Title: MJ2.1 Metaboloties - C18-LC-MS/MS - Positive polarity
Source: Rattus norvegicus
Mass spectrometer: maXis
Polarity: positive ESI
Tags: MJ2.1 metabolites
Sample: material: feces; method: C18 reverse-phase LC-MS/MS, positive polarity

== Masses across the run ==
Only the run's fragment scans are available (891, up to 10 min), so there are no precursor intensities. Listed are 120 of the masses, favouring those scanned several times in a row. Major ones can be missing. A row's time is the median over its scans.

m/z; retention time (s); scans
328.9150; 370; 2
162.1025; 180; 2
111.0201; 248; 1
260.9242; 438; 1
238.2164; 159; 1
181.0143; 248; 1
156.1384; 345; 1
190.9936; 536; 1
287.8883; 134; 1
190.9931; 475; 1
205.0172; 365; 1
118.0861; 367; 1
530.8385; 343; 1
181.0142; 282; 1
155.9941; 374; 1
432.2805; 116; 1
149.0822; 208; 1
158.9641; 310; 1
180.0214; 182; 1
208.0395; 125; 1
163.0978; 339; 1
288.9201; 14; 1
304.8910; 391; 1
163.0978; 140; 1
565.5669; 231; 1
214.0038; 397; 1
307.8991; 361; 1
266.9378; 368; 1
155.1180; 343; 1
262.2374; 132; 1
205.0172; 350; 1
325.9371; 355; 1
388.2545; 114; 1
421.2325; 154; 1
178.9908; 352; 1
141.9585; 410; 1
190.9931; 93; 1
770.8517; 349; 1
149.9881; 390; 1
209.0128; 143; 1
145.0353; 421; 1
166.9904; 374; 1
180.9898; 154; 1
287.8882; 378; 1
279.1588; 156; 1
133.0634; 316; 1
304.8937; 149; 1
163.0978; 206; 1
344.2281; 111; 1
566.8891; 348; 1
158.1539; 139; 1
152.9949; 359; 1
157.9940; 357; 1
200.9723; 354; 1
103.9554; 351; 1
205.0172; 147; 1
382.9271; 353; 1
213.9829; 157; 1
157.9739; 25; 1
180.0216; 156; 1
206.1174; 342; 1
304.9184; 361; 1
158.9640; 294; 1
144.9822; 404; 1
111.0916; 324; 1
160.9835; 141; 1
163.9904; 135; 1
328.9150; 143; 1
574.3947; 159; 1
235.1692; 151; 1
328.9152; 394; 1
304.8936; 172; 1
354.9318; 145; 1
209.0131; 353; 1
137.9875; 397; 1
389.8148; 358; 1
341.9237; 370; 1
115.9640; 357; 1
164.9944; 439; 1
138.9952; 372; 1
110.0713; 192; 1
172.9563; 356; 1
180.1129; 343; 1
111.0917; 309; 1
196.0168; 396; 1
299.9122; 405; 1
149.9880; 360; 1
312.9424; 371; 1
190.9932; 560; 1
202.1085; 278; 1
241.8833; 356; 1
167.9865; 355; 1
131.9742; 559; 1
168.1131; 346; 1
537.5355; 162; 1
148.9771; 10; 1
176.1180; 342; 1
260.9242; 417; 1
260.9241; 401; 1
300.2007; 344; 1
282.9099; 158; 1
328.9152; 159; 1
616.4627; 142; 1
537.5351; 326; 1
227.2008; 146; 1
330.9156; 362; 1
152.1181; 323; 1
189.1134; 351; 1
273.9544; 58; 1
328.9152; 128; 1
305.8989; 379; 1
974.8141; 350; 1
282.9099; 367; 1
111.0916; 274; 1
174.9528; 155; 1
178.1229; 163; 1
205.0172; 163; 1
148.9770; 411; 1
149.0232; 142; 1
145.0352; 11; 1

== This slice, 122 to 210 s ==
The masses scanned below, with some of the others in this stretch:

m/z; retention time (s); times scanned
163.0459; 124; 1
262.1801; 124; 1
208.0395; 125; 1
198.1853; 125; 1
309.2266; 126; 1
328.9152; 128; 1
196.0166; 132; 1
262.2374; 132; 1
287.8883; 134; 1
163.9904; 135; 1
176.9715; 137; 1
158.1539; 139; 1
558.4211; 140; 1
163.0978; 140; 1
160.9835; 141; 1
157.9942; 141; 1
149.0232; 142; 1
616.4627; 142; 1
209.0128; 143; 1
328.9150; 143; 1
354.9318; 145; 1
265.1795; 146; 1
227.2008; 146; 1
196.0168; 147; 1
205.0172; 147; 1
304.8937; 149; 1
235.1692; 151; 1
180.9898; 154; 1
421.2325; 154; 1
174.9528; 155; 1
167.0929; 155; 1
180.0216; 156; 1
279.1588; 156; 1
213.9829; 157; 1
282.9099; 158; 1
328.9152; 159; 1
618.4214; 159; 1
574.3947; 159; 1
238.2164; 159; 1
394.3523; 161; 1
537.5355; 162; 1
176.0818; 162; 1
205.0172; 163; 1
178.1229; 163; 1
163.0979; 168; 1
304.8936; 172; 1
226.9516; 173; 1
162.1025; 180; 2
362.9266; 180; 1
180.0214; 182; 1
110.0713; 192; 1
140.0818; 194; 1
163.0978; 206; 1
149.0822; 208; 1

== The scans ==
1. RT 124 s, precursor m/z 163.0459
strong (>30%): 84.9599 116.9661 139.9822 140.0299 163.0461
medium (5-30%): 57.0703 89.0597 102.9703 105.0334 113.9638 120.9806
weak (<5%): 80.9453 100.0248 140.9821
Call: Not annotated.

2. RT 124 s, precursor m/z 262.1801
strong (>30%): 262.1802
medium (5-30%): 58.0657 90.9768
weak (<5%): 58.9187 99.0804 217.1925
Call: Ion formula C16H24NO2+; adduct and structure open.
Candidates for C16H25NO3 [M+H-H2O]+, with the chance of each:
Axomadol, COc1cccc(C2(O)CC(O)CCC2CN(C)C)c1 (28%)
other (72%)
Peak assignments:
58.0657 = C3H8N+
99.0804 = C6H11O+ (C10H13NO lost)
262.1802 = C16H24NO2+ (precursor)

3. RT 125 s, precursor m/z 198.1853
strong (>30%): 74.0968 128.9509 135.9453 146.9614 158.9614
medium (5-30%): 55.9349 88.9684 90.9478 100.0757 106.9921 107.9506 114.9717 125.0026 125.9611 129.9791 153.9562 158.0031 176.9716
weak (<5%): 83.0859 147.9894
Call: Ion formula probably C12H24NO+. The call may need more than this one scan. Much of the strong signal is not assigned to this ion.

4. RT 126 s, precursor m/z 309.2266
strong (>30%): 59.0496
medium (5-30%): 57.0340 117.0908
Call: C15H33O6+; most likely C15H32O6 as [M+H]+. No structure assigned. Class: Organooxygen compounds.
Candidates for C15H32O6 [M+H]+, with the chance of each:
PPG (5), CC(O)COC(C)COC(C)COC(C)COC(C)CO (28%)
CC(O)COCC(C)OC(C)COCC(C)OC(C)CO (8%)
CC(O)COC(C)COCC(C)OCC(C)OCC(C)O (4%)
OCCCOCCCOCCCOCCCOCCCO (3%)
other (57%)
Peak assignments:
57.0340 = C3H5O+
59.0496 = C3H7O+
117.0908 = C6H13O2+ (C9H20O4 lost)

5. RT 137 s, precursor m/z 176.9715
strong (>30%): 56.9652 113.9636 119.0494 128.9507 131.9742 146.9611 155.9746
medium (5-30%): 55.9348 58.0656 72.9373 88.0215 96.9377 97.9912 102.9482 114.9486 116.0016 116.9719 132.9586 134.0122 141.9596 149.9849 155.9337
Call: Reads as inorganic or metal-containing ion.

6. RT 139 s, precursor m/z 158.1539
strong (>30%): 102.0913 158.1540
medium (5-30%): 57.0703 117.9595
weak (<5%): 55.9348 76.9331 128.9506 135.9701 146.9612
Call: C9H20NO+; most likely C9H19NO as [M+H]+. No structure assigned.
Peak assignments:
57.0703 = C4H9+ (C5H11NO lost)
102.0913 = C5H12NO+ (C4H8 lost)
158.1540 = C9H20NO+ (precursor)

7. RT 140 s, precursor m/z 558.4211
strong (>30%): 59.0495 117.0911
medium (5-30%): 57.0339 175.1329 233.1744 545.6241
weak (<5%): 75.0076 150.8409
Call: PPG (9), CC(O)COC(C)COC(C)COC(C)COC(C)COC(C)COC(C)COC(C)COC(C)CO or a close isomer (C27H56O10, [M+NH4]+). Class: Organooxygen compounds.
Candidates for C27H56O10 [M+NH4]+, with the chance of each:
PPG (9), CC(O)COC(C)COC(C)COC(C)COC(C)COC(C)COC(C)COC(C)COC(C)CO (48%)
other (52%)
Peak assignments:
57.0339 = C3H5O+
59.0495 = C3H7O+
75.0076 = C2H3O3+
117.0911 = C6H13O2+
175.1329 = C9H19O3+
233.1744 = C12H25O4+

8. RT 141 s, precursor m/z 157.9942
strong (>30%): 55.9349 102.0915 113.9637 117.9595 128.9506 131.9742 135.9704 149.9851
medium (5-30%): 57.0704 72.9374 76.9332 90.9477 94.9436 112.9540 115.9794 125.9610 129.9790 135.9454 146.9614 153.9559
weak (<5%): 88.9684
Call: Reads as inorganic or metal-containing ion.

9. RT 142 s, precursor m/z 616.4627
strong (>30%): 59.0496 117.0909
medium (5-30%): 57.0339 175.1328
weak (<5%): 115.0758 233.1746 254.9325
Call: PPG (10), CC(O)COC(C)COC(C)COC(C)COC(C)COC(C)COC(C)COC(C)COC(C)COC(C)CO or a close isomer (C30H62O11, [M+NH4]+). Class: Organooxygen compounds.
Candidates for C30H62O11 [M+NH4]+, with the chance of each:
PPG (10), CC(O)COC(C)COC(C)COC(C)COC(C)COC(C)COC(C)COC(C)COC(C)COC(C)CO (41%)
CC(O)COC(C)COC(C)COC(C)COC(C)COCC(C)OCC(C)OCC(C)OCC(C)OCC(C)O (6%)
other (53%)
Peak assignments:
57.0339 = C3H5O+
59.0496 = C3H7O+
115.0758 = C6H11O2+
117.0909 = C6H13O2+
175.1328 = C9H19O3+
233.1746 = C12H25O4+

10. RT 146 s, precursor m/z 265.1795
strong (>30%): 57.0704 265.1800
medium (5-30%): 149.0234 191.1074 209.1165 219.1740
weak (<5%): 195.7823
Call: C16H25O3+; most likely C16H24O3 as [M+H]+. No structure assigned.
Candidates for C16H24O3 [M+H]+, with the chance of each:
2-(3,5-ditert-butyl-4-hydroxyphenyl)acetic acid, CC(C)(C)c1cc(CC(=O)O)cc(C(C)(C)C)c1O (7%)
1-(3,5-ditert-butyl-4-hydroxyphenyl)-2-hydroxyethanone, CC(C)(C)c1cc(C(=O)CO)cc(C(C)(C)C)c1O (in silico) (5%)
other (88%)
Peak assignments:
57.0704 = C4H9+
191.1074 = C12H15O2+ (C4H10O lost)
209.1165 = C12H17O3+ (C4H8 lost)
219.1740 = C15H23O+ (CH2O2 lost)
265.1800 = C16H25O3+ (precursor)

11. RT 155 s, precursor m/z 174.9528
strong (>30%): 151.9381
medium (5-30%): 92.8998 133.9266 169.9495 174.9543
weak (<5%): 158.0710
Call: Reads as inorganic or metal-containing ion.

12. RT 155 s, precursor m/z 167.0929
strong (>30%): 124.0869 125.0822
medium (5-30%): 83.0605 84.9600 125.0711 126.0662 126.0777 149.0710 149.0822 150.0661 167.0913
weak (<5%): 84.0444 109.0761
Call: Ion formula C7H11N4O+; adduct and structure open.
Peak assignments:
83.0605 = C4H7N2+ (C3H4N2O lost)
84.0444 = C4H6NO+ (C3H5N3 lost)
109.0761 = C6H9N2+ (CH2N2O lost)
124.0869 = C6H10N3+ (HNCO lost)
125.0711 = C6H9N2O+ (CH2N2 lost)
125.0822 = C5H9N4+ (C2H2O lost)
126.0662 = C5H8N3O+ (C2H3N lost)
149.0822 = C7H9N4+ (H2O lost)
150.0661 = C7H8N3O+ (NH3 lost)
167.0913 = C7H11N4O+ (precursor)

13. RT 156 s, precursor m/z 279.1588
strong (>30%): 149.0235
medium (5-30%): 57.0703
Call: [M+H]+ of C16H22O4; a weak lead is Dibutyl phthalate, CCCCOC(=O)c1ccccc1C(=O)OCCCC or something close to it. Class: Benzene and substituted derivatives.
Peak assignments:
57.0703 = C4H9+
149.0235 = C8H5O3+ (C8H18O lost)

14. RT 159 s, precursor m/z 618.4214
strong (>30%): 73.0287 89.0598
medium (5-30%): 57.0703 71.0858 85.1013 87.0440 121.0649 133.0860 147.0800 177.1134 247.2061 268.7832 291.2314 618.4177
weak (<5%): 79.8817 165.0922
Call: Ion formula probably C32H60NO10+.
Candidates for C32H56O10 [M+NH4]+, with the chance of each:
CCCCCCCCCc1ccc(OCCOCCOCCOCCOCCOCCOCCOCCOC=O)cc1 (in silico) (10%)
CCCCCCCCCc1ccc(OCCOCCOCCOCCOCCOCCOCCOCCC(=O)O)cc1 (4%)
other (86%)
Peak assignments:
57.0703 = C4H9+
71.0858 = C5H11+
73.0287 = C3H5O2+
85.1013 = C6H13+
87.0440 = C4H7O2+
89.0598 = C4H9O2+
121.0649 = C8H9O+
133.0860 = C6H13O3+
147.0800 = C10H11O+
247.2061 = C17H27O+
291.2314 = C19H31O2+
618.4177 = C32H60NO10+ (precursor)

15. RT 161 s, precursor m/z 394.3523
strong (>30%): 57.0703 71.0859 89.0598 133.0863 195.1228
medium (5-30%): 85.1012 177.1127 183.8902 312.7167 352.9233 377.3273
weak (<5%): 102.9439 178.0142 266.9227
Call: C21H48NO5+; most likely C21H44O5 as [M+NH4]+. No structure assigned. Class: Organooxygen compounds.
Peak assignments:
57.0703 = C4H9+
71.0859 = C5H11+
85.1012 = C6H13+
195.1228 = C8H19O5+ (C13H29N lost)
377.3273 = C21H45O5+ (NH3 lost)

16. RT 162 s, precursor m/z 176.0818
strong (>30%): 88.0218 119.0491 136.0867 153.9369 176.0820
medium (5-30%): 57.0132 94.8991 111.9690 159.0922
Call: No annotation.

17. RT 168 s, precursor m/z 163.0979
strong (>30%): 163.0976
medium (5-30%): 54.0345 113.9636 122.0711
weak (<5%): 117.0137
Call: Ion formula C8H11N4+; adduct and structure open.
Peak assignments:
54.0345 = C3H4N+ (C5H7N3 lost)
122.0711 = C6H8N3+ (C2H3N lost)
163.0976 = C8H11N4+ (precursor)

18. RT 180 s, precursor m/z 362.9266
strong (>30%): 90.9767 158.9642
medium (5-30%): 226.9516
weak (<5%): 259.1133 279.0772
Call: Reads as salt cluster ion.

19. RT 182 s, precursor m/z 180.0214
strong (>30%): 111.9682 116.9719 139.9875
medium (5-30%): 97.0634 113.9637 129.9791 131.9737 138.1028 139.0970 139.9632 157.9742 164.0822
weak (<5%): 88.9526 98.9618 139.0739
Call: Reads as inorganic or metal-containing ion.

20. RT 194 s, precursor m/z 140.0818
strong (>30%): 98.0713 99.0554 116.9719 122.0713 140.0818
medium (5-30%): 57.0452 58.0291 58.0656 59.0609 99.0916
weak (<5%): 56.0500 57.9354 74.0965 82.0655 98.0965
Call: Ion formula C6H10N3O+; adduct and structure open. Class: Organonitrogen compounds.
Peak assignments:
56.0500 = C3H6N+ (C3H4N2O lost)
57.0452 = C2H5N2+ (C4H5NO lost)
58.0291 = C2H4NO+ (C4H6N2 lost)
58.0656 = C3H8N+ (C3H2N2O lost)
59.0609 = C2H7N2+ (C4H3NO lost)
82.0655 = C5H8N+ (CH2N2O lost)
98.0713 = C4H8N3+ (C2H2O lost)
99.0554 = C4H7N2O+ (C2H3N lost)
122.0713 = C6H8N3+ (H2O lost)
140.0818 = C6H10N3O+ (precursor)

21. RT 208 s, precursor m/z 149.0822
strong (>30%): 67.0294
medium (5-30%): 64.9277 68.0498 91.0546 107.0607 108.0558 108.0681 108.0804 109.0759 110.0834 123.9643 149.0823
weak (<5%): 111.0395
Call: Ion formula C7H9N4+; adduct and structure open.
Peak assignments:
67.0294 = C3H3N2+ (C4H6N2 lost)
68.0498 = C4H6N+ (C3H3N3 lost)
107.0607 = C6H7N2+ (CH2N2 lost)
108.0558 = C5H6N3+ (C2H3N lost)
109.0759 = C6H9N2+ (CN2 lost)
149.0823 = C7H9N4+ (precursor)

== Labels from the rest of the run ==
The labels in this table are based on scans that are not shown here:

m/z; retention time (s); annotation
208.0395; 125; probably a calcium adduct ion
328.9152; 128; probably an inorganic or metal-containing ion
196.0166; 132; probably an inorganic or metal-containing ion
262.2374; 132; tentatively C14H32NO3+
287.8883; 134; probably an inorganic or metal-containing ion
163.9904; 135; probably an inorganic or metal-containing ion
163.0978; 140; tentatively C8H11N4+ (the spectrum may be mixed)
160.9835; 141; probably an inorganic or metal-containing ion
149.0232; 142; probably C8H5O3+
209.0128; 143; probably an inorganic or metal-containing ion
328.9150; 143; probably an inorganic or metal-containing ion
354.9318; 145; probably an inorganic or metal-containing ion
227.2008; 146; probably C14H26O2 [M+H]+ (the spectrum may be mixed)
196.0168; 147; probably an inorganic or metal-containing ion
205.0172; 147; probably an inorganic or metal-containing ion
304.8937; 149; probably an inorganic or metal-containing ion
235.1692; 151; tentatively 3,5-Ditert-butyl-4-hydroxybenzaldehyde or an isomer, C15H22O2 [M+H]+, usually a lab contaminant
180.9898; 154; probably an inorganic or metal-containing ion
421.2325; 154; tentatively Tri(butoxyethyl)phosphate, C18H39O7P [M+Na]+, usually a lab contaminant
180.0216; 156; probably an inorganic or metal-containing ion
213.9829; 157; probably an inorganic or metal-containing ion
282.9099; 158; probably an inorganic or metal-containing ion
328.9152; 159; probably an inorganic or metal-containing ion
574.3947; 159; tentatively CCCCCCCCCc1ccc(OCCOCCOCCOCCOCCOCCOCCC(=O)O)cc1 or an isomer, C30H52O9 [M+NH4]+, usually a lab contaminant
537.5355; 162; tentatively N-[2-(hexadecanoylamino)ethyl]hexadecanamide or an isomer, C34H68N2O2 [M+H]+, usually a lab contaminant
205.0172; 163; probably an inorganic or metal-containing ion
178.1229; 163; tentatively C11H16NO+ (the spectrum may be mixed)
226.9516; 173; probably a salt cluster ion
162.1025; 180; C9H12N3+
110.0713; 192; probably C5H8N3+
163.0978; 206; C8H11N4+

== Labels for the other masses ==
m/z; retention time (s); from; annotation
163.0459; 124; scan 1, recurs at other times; unlabelled (perhaps background, or a peak's tail)
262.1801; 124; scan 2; C16H24NO2+
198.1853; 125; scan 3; tentatively C12H24NO+ (the spectrum may be mixed)
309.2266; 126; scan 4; probably C15H32O6 [M+H]+
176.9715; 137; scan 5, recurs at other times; probably an inorganic or metal-containing ion (perhaps background, or a peak's tail)
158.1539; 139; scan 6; probably C9H19NO [M+H]+
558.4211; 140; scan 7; PPG (9) or an isomer, C27H56O10 [M+NH4]+, usually a lab contaminant
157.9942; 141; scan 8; probably an inorganic or metal-containing ion
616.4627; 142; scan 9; PPG (10) or an isomer, C30H62O11 [M+NH4]+, usually a lab contaminant
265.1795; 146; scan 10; probably C16H24O3 [M+H]+
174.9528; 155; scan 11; probably an inorganic or metal-containing ion
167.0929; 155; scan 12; C7H11N4O+
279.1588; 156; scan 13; tentatively Dibutyl phthalate or an isomer, C16H22O4 [M+H]+, usually a lab contaminant
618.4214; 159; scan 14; tentatively C32H60NO10+
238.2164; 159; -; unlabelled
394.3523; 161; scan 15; probably C21H44O5 [M+NH4]+
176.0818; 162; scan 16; unlabelled
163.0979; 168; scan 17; C8H11N4+
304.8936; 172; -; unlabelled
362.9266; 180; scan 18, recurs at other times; probably a salt cluster ion (perhaps background, or a peak's tail)
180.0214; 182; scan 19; probably an inorganic or metal-containing ion
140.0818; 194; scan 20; C6H10N3O+
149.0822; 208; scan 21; C7H9N4+